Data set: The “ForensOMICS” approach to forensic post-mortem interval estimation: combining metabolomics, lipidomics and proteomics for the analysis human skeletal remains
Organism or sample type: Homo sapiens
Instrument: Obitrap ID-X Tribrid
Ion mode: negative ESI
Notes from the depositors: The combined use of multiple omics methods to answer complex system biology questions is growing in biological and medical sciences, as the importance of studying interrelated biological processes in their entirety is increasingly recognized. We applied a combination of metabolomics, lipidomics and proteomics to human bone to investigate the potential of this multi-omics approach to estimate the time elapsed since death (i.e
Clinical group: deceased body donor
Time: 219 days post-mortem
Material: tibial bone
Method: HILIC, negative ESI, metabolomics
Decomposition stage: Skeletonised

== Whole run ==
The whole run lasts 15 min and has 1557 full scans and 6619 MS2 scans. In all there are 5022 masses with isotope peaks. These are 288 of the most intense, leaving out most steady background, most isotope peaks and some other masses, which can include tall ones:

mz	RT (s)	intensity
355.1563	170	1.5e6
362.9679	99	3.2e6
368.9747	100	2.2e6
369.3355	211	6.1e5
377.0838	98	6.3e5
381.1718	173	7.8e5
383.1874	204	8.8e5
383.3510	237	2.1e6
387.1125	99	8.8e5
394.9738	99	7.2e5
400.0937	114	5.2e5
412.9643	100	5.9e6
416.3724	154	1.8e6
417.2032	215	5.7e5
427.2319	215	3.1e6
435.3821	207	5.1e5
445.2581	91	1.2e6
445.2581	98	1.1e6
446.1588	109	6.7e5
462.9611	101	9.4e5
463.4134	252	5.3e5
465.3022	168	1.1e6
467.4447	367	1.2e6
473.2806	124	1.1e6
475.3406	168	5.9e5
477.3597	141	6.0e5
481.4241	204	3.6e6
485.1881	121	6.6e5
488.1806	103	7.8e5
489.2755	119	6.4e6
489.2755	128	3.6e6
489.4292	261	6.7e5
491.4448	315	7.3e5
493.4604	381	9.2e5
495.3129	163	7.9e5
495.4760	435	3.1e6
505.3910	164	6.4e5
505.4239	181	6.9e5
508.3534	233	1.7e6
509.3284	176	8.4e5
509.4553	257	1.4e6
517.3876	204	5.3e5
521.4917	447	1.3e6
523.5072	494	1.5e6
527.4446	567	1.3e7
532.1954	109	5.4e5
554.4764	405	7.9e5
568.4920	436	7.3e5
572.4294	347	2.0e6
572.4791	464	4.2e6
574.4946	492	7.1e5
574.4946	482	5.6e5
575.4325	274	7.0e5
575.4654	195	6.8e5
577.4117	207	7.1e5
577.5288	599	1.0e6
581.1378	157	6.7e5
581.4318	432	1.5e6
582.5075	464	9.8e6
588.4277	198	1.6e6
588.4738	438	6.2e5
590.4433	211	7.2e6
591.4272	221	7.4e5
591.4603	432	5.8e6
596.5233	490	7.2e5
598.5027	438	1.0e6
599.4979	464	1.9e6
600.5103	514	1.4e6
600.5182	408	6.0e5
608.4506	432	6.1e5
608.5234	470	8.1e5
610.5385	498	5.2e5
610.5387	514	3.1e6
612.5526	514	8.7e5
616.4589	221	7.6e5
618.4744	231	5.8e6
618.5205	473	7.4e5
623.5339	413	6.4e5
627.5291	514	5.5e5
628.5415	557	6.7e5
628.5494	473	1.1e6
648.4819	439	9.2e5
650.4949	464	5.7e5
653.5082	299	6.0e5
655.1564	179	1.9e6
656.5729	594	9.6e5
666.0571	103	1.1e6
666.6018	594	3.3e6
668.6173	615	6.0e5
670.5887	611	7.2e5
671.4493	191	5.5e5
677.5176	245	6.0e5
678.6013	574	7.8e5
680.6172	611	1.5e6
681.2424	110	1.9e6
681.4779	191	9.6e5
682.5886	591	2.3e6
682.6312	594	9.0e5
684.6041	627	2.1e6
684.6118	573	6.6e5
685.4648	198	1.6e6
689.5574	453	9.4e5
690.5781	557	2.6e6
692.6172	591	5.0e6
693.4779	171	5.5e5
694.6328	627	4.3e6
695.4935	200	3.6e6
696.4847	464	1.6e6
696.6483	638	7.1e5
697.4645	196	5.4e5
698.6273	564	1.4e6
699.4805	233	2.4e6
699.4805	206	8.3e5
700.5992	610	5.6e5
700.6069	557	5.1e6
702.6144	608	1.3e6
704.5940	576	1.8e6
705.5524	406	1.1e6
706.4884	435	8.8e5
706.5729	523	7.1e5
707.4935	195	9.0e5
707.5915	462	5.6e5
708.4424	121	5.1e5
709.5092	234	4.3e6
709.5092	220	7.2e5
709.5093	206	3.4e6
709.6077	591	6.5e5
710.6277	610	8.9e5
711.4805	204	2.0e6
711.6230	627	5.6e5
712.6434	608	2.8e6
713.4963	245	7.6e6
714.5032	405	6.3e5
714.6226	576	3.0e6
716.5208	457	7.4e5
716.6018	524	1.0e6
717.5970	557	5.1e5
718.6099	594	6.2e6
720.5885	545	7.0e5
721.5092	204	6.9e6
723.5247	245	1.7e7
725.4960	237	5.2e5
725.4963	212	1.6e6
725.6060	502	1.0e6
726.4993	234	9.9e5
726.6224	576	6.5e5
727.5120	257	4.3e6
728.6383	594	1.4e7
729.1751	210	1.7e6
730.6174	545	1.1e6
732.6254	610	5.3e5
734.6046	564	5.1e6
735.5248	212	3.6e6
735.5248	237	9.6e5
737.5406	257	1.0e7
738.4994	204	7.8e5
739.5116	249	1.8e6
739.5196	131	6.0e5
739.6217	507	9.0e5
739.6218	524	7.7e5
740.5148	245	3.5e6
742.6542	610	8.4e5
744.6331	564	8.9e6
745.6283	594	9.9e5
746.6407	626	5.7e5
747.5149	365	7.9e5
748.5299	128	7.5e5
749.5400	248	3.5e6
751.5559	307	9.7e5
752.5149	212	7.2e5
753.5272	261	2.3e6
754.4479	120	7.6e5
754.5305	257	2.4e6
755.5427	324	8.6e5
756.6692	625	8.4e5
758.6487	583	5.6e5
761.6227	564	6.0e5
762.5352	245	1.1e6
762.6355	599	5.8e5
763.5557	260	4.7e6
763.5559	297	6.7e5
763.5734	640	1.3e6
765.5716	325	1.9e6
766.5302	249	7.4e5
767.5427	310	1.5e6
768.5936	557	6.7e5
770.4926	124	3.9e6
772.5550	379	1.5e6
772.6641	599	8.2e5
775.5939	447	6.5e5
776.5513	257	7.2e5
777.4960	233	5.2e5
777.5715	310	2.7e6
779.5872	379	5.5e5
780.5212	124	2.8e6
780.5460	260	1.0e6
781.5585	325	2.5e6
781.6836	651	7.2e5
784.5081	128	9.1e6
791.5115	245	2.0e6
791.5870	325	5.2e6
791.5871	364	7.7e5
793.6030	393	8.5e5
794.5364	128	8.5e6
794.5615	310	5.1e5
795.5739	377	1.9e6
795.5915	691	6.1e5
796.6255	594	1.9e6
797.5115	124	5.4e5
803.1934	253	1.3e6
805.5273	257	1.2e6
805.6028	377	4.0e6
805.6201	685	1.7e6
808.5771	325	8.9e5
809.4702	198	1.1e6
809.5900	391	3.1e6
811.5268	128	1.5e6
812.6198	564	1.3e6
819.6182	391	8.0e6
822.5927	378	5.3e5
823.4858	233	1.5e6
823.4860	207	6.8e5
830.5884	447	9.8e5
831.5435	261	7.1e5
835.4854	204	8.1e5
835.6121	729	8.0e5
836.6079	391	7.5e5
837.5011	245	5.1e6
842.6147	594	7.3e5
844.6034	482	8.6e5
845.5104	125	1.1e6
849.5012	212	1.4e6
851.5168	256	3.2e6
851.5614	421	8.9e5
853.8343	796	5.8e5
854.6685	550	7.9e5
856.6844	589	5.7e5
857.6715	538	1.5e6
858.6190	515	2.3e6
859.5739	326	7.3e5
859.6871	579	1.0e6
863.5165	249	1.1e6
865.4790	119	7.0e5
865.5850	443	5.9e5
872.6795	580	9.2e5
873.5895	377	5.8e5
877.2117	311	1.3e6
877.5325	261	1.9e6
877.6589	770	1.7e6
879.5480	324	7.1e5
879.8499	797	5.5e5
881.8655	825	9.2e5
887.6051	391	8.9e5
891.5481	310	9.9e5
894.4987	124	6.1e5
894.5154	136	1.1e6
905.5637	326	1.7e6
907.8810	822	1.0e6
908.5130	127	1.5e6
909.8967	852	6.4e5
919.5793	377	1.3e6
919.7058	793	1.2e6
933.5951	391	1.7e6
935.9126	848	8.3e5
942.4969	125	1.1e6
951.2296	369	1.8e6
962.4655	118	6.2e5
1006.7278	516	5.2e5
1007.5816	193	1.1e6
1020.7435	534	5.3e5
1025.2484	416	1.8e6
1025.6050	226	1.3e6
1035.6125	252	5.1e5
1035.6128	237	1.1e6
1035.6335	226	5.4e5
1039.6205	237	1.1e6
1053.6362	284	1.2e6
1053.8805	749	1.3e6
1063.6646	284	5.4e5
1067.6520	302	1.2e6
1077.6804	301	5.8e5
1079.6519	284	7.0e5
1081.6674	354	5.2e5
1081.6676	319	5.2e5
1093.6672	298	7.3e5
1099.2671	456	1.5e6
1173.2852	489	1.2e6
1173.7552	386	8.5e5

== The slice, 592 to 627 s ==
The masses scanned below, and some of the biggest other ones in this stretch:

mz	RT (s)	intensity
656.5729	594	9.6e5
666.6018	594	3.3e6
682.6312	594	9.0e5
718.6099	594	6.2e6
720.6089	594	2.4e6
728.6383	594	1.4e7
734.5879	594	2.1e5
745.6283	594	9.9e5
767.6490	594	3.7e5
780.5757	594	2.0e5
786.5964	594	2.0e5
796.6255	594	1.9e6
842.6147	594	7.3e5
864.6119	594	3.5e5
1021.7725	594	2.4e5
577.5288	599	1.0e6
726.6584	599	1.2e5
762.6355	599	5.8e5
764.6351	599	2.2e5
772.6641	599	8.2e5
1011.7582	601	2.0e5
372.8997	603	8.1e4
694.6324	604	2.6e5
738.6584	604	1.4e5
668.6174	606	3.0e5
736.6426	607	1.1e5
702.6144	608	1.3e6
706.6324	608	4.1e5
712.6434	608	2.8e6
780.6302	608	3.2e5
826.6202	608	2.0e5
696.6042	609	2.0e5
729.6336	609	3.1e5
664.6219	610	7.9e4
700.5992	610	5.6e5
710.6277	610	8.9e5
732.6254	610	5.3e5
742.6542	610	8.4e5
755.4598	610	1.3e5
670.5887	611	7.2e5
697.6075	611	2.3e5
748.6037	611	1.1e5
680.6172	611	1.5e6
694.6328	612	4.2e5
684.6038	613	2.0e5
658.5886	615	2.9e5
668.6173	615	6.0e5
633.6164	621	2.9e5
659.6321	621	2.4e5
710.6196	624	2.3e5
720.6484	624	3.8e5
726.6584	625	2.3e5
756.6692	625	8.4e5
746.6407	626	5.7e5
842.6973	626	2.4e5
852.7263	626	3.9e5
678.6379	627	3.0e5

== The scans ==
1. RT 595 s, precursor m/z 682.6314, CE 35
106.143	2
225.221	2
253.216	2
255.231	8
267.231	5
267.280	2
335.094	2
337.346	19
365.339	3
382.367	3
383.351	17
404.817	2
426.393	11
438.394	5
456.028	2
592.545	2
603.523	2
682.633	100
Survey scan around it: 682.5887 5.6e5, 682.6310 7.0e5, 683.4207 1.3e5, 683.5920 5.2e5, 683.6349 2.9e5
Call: Composition C42H84NO5-; not identified further. Likely class: Sphingolipids.
Peak formulas, by exact mass:
m/z 225.221 C15H29O-
m/z 253.216 C16H29O2-
m/z 255.231 C16H31O2-
m/z 267.231 C17H31O2-
m/z 337.346 C23H45O-
m/z 365.339 C24H45O2-
m/z 382.367 C24H48NO2-
m/z 383.351 C24H47O3-
m/z 426.393 C26H52NO3-
m/z 438.394 C27H52NO3-
m/z 682.633 C42H84NO5- (precursor)

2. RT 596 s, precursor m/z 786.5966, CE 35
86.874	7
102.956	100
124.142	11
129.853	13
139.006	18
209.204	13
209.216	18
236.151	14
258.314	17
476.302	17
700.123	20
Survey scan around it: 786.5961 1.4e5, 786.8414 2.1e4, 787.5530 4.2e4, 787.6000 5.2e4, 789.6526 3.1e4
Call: Composition C43H86ClNNaO7-; not identified further. This ion alone may not settle the call.
Peak formulas, by exact mass:
m/z 102.956 CHClNaO2-
m/z 236.151 C10H22NO5-

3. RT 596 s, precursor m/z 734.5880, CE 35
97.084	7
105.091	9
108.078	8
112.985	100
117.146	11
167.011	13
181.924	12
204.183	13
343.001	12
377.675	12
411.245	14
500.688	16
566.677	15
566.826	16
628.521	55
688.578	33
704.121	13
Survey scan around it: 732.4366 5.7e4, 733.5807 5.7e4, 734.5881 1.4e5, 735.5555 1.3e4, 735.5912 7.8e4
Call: Composition C42H81NNaO7-; not identified further. This ion alone may not settle the call.
Peak formulas, by exact mass:
m/z 105.091 C5H13O2-
m/z 108.078 C5H11NNa-
m/z 112.985 C2H2NaO4-
m/z 628.521 C38H71NNaO4-
m/z 688.578 C41H79NNaO5-

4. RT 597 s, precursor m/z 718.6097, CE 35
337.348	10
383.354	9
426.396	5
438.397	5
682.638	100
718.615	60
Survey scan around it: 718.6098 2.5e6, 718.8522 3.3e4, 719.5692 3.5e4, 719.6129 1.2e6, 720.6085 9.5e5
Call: Appears at about the same time as scan 1, and together they fit one molecule, C42H85NO5, as [M-H]- there and [M+Cl]- here. So this ion is probably C42H85ClNO5-.
Peak formulas, by exact mass:
m/z 337.348 C23H45O-
m/z 426.396 C26H52NO3-
m/z 682.638 C42H84NO5-
m/z 718.615 C42H85ClNO5- (precursor)

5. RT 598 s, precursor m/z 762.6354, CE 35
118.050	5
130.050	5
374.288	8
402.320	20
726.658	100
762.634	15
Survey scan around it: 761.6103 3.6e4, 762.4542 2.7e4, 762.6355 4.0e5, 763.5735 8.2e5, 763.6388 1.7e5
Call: Tentatively the lipid Cer 44:0;O5 (C44H89NO6, [M+Cl]-).
Peak formulas, by exact mass:
m/z 118.050 C4H8NO3-
m/z 130.050 C5H8NO3-
m/z 374.288 C20H40NO5-
m/z 402.320 C22H44NO5-
m/z 726.658 C44H88NO6-
m/z 762.634 C44H89ClNO6- (precursor)

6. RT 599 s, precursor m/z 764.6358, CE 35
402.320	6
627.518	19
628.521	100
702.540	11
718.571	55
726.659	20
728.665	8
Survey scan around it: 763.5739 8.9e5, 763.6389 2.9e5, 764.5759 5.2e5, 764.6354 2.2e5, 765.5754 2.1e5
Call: Composition C44H87NNaO7-; not identified further. This ion alone may not settle the call.
Peak formulas, by exact mass:
m/z 402.320 C22H44NO5-

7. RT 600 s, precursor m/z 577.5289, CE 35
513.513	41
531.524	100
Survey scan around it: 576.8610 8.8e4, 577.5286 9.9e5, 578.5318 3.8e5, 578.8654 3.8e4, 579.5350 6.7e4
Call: Likely inorganic or metal-containing ion.

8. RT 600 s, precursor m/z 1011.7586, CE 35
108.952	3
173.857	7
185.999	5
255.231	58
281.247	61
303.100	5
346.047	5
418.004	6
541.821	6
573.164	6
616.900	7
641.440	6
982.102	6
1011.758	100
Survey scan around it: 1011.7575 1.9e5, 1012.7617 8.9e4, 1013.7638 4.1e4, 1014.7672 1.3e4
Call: Tentative composition C65H103O8-.
Peak formulas, by exact mass:
m/z 255.231 C16H31O2-
m/z 281.247 C18H33O2-
m/z 303.100 C20H15O3-
m/z 641.440 C39H61O7-
m/z 1011.758 C65H103O8- (precursor)

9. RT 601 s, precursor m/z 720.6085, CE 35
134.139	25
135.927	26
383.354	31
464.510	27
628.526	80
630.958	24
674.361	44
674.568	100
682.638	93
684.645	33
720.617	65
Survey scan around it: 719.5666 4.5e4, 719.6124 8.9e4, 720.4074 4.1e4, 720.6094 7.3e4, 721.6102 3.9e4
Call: Tentative composition C42H85ClNO5-. What was isolated is the M+2 isotope of that ion.

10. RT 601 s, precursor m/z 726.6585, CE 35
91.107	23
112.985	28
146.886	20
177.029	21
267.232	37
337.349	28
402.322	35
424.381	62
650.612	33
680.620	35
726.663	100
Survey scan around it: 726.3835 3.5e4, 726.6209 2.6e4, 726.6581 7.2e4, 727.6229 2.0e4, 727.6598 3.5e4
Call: Appears at about the same time as scan 5, and together they fit one molecule, C44H89NO6, as [M+Cl]- there and [M-H]- here. Probably Cer 44:0;O5, C44H89NO6, as [M-H]-. This ion alone may not settle the call.
Peak formulas, by exact mass:
m/z 267.232 C17H31O2-
m/z 337.349 C23H45O-
m/z 402.322 C22H44NO5-
m/z 424.381 C26H50NO3-
m/z 650.612 C41H80NO4-
m/z 680.620 C42H82NO5-
m/z 726.663 C44H88NO6- (precursor)

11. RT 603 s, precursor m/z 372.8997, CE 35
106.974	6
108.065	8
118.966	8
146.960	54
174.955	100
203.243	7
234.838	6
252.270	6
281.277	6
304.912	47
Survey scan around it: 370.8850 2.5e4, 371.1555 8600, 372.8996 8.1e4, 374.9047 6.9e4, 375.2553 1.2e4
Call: Likely inorganic or metal-containing ion.

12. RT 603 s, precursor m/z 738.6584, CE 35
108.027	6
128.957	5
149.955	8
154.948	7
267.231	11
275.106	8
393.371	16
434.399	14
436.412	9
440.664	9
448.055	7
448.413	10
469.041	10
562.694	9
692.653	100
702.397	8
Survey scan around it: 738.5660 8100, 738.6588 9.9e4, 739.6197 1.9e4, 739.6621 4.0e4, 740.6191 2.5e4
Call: Composition C45H88NO6-; not identified further. Likely class: Sphingolipids.
Peak formulas, by exact mass:
m/z 267.231 C17H31O2-
m/z 393.371 C26H49O2-
m/z 434.399 C28H52NO2-
m/z 436.412 C28H54NO2-
m/z 448.413 C29H54NO2-
m/z 692.653 C44H86NO4-

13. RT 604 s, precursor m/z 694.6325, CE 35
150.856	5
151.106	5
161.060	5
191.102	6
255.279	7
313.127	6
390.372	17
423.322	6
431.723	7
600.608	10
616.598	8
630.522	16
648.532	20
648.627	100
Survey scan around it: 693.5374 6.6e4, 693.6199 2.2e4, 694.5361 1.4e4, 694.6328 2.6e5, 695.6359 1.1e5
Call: Composition C43H84NO5-; not identified further. Likely class: Sphingolipids.
Peak formulas, by exact mass:
m/z 161.060 C10H9O2-
m/z 390.372 C26H48NO-
m/z 600.608 C41H78NO-
m/z 616.598 C41H78NO2-
m/z 648.627 C42H82NO3-

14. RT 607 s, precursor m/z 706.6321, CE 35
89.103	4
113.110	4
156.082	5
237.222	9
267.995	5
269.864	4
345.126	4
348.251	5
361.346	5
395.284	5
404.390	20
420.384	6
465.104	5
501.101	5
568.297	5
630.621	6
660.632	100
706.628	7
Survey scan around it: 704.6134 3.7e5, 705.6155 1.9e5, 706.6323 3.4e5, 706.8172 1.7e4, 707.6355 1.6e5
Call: Composition C44H84NO5-; not identified further. Likely class: Sphingolipids.
Peak formulas, by exact mass:
m/z 156.082 C11H10N-
m/z 237.222 C16H29O-
m/z 348.251 C21H34NO3-
m/z 361.346 C25H45O-
m/z 404.390 C27H50NO-
m/z 420.384 C27H50NO2-
m/z 630.621 C42H80NO2-
m/z 660.632 C43H82NO3-
m/z 706.628 C44H84NO5- (precursor)

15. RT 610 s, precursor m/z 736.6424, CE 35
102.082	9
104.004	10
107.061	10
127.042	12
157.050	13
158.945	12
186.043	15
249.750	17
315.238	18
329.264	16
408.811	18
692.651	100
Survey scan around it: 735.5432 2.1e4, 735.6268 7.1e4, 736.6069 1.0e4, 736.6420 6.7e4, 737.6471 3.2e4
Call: Ion C45H86NO6-, likely [M+HCOO]- of C44H85NO4; structure open. Likely class: Fatty Acyls. A better scan would help confirm this.
Peak formulas, by exact mass:
m/z 157.050 C7H9O4-
m/z 692.651 C44H86NO4-

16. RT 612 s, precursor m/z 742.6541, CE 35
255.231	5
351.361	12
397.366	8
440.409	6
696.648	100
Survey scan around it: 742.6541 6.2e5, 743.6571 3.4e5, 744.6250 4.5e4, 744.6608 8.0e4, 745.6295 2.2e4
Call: Composition C44H88NO7-; not identified further. Likely class: Sphingolipids.
Peak formulas, by exact mass:
m/z 255.231 C16H31O2-
m/z 351.361 C24H47O-
m/z 397.366 C25H49O3-
m/z 440.409 C27H54NO3-
m/z 696.648 C43H86NO5-

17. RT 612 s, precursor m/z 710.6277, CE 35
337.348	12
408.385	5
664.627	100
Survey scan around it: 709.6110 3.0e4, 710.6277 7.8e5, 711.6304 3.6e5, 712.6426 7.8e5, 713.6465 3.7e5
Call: Probably Cer 42:1;O3, C42H83NO4, as [M+HCOO]-.
Peak formulas, by exact mass:
m/z 337.348 C23H45O-
m/z 408.385 C26H50NO2-
m/z 664.627 C42H82NO4-

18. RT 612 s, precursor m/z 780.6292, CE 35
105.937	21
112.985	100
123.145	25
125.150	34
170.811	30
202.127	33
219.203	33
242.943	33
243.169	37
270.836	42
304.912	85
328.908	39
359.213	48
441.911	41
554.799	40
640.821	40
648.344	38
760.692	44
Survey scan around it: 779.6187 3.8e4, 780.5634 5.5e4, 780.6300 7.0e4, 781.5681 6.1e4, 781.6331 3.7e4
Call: Composition C44H87NNaO8-; not identified further. This ion alone may not settle the call. Much of the strong signal is not assigned to this ion. The spectrum may be mixed.

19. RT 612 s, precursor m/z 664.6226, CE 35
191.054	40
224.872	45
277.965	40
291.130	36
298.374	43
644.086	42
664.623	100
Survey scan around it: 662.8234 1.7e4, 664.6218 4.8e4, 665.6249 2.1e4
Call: Comes out with scan 17, and the two masses fit one molecule, C42H83NO4, as [M+HCOO]- there and [M-H]- here. That would make the ion C42H82NO4-.

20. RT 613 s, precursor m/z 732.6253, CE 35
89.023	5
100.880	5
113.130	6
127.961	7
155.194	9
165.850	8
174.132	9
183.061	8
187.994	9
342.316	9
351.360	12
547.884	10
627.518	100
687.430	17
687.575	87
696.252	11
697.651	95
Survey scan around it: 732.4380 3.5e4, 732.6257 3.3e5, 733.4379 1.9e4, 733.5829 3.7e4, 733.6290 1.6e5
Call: Composition C43H87ClNO5-; not identified further. A better scan would help confirm this.

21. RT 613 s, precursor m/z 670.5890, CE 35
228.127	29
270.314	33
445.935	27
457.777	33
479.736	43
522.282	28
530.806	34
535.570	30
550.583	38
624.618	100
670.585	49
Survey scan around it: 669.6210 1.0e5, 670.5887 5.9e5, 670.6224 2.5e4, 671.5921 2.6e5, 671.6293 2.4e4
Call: Likely inorganic or metal-containing ion.

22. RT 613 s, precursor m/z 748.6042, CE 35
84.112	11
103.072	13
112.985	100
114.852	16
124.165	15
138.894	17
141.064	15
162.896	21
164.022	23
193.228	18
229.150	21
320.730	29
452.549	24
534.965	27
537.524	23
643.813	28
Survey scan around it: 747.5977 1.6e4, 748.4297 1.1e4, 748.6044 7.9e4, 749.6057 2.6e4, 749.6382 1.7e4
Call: Tentative composition C43H83NNaO7-. This ion alone may not settle the call. Much of the strong signal is not assigned to this ion.

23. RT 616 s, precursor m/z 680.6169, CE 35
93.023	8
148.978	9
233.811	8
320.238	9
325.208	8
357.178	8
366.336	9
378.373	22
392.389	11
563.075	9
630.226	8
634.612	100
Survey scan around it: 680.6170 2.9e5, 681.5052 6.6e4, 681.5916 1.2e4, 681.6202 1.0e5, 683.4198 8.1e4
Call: Composition C42H82NO5-; not identified further. Likely class: Sphingolipids.
Peak formulas, by exact mass:
m/z 366.336 C23H44NO2-
m/z 378.373 C25H48NO-
m/z 392.389 C26H50NO-
m/z 634.612 C41H80NO3-

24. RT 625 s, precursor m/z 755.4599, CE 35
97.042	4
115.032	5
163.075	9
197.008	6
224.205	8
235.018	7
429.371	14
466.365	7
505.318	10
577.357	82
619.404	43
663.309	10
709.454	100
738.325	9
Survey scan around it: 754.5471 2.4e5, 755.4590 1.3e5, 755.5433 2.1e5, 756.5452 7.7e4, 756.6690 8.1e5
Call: Neutral losses: CH2O2 to 709.454. Ranked ion formulas (unconfirmed): C40H67O13-, score 0.62; C37H73O11P2-, score 0.22. Under C40H67O13-: fragments: 709.454 C39H65O11-, 619.404 C32H59O11-, 577.357 C29H53O11-, 505.318 C29H45O7-, 429.371 C29H49O2-, 197.008 C8H5O6-, 163.075 C10H11O2-. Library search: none. The spectrum may be mixed.

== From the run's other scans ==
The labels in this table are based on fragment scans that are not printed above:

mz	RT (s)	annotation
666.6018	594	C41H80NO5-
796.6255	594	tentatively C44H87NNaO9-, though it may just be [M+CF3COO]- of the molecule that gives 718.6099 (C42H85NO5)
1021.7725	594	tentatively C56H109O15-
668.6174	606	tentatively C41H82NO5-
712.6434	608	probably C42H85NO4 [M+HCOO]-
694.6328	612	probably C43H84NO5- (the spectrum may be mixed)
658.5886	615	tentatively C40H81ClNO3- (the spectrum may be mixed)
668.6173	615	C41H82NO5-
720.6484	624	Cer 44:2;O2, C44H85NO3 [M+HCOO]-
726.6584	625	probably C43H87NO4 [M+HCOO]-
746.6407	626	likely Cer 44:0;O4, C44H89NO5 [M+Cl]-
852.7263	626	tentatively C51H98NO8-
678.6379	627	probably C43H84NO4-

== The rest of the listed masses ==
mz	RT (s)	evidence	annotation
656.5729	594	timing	probably [M+Cl]- of the molecule that gives 666.6018 (C40H79NO3)
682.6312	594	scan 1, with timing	probably [M-H]- of the molecule that gives 718.6099 (C42H85NO5)
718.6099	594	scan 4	probably C42H85NO5 [M+Cl]-
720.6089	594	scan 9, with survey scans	probably an isotope peak of 718.6099
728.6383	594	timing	probably [M+HCOO]- of the molecule that gives 718.6099 (C42H85NO5)
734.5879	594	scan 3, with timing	probably [M+HCOO+HCOONa]- of the molecule that gives 666.6018 (C40H79NO3)
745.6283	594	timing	probably [M+NO3]- of the molecule that gives 718.6099 (C42H85NO5)
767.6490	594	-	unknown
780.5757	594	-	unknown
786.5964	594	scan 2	probably C43H86ClNNaO7-
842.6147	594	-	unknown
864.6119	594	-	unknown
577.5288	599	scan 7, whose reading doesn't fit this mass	unknown
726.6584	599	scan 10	likely Cer 44:0;O5, C44H89NO6 [M-H]-
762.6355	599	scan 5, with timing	probably [M+Cl]- of the molecule that gives 726.6584 (likely Cer 44:0;O5)
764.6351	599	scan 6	probably C44H87NNaO7-
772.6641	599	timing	probably [M+HCOO]- of the molecule that gives 726.6584 (likely Cer 44:0;O5)
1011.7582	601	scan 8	tentatively C65H103O8-
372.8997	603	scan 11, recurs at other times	probably an inorganic or metal-containing ion (perhaps background, or a peak's tail)
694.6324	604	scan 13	C43H84NO5-
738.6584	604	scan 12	C45H88NO6-
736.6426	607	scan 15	probably C44H85NO4 [M+HCOO]-
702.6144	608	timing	probably [M+Cl]- of the molecule that gives 712.6434 (C42H85NO4)
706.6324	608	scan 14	C44H84NO5-
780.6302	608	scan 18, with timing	probably [M+HCOO+HCOONa]- of the molecule that gives 712.6434 (C42H85NO4)
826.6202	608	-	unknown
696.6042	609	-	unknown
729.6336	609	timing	probably [M+NO3]- of the molecule that gives 712.6434 (C42H85NO4)
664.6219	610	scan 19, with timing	probably [M-H]- of the molecule that gives 710.6277 (likely Cer 42:1;O3)
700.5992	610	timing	probably [M+Cl]- of the molecule that gives 710.6277 (likely Cer 42:1;O3)
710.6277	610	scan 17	likely Cer 42:1;O3, C42H83NO4 [M+HCOO]-
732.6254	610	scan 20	probably C43H87ClNO5-
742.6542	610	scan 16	C44H88NO7-
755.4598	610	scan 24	unknown
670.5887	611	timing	probably [M+Cl]- of the molecule that gives 680.6172 (C41H81NO3)
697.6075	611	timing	probably [M+NO3]- of the molecule that gives 680.6172 (C41H81NO3)
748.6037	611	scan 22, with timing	probably [M+HCOO+HCOONa]- of the molecule that gives 680.6172 (C41H81NO3)
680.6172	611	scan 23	C42H82NO5-, which with 670.5887, 697.6075 and 748.6037 fits [M+HCOO]- of C41H81NO3
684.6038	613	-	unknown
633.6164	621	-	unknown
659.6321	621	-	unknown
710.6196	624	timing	probably [M+Cl]- of the molecule that gives 720.6484 (Cer 44:2;O2)
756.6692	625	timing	probably [M+HCOO]- of the molecule that gives 746.6407 (likely Cer 44:0;O4)
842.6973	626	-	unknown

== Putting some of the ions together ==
- At 594 s, 4 masses probably come from one molecule, C42H85NO5: 718.6099 [M+Cl]-, 682.6312 [M-H]-, 728.6383 [M+HCOO]- and 745.6283 [M+NO3]-.
- At 594 s, 3 masses probably come from one molecule, C40H79NO3: 666.6018 [M+HCOO]-, 656.5729 [M+Cl]- and 734.5879 [M+HCOO+HCOONa]-.
- At 599 s, 3 masses probably come from one molecule, likely Cer 44:0;O5 (C44H89NO6): 726.6584 [M-H]-, 772.6641 [M+HCOO]- and 762.6355 [M+Cl]-.
- At 608 s, 4 masses probably come from one molecule, C42H85NO4: 712.6434 [M+HCOO]-, 702.6144 [M+Cl]-, 729.6336 [M+NO3]- and 780.6302 [M+HCOO+HCOONa]-.
- At 610 s, 3 masses probably come from one molecule, likely Cer 42:1;O3 (C42H83NO4): 710.6277 [M+HCOO]-, 664.6219 [M-H]- and 700.5992 [M+Cl]-.
- At 611 s, 4 masses probably come from one molecule, C41H81NO3: 680.6172 [M+HCOO]-, 670.5887 [M+Cl]-, 697.6075 [M+NO3]- and 748.6037 [M+HCOO+HCOONa]-.
- At 624 s, 2 masses probably come from one molecule, Cer 44:2;O2 (C44H85NO3): 720.6484 [M+HCOO]- and 710.6196 [M+Cl]-.
- At 626 s, 2 masses probably come from one molecule, likely Cer 44:0;O4 (C44H89NO5): 746.6407 [M+Cl]- and 756.6692 [M+HCOO]-.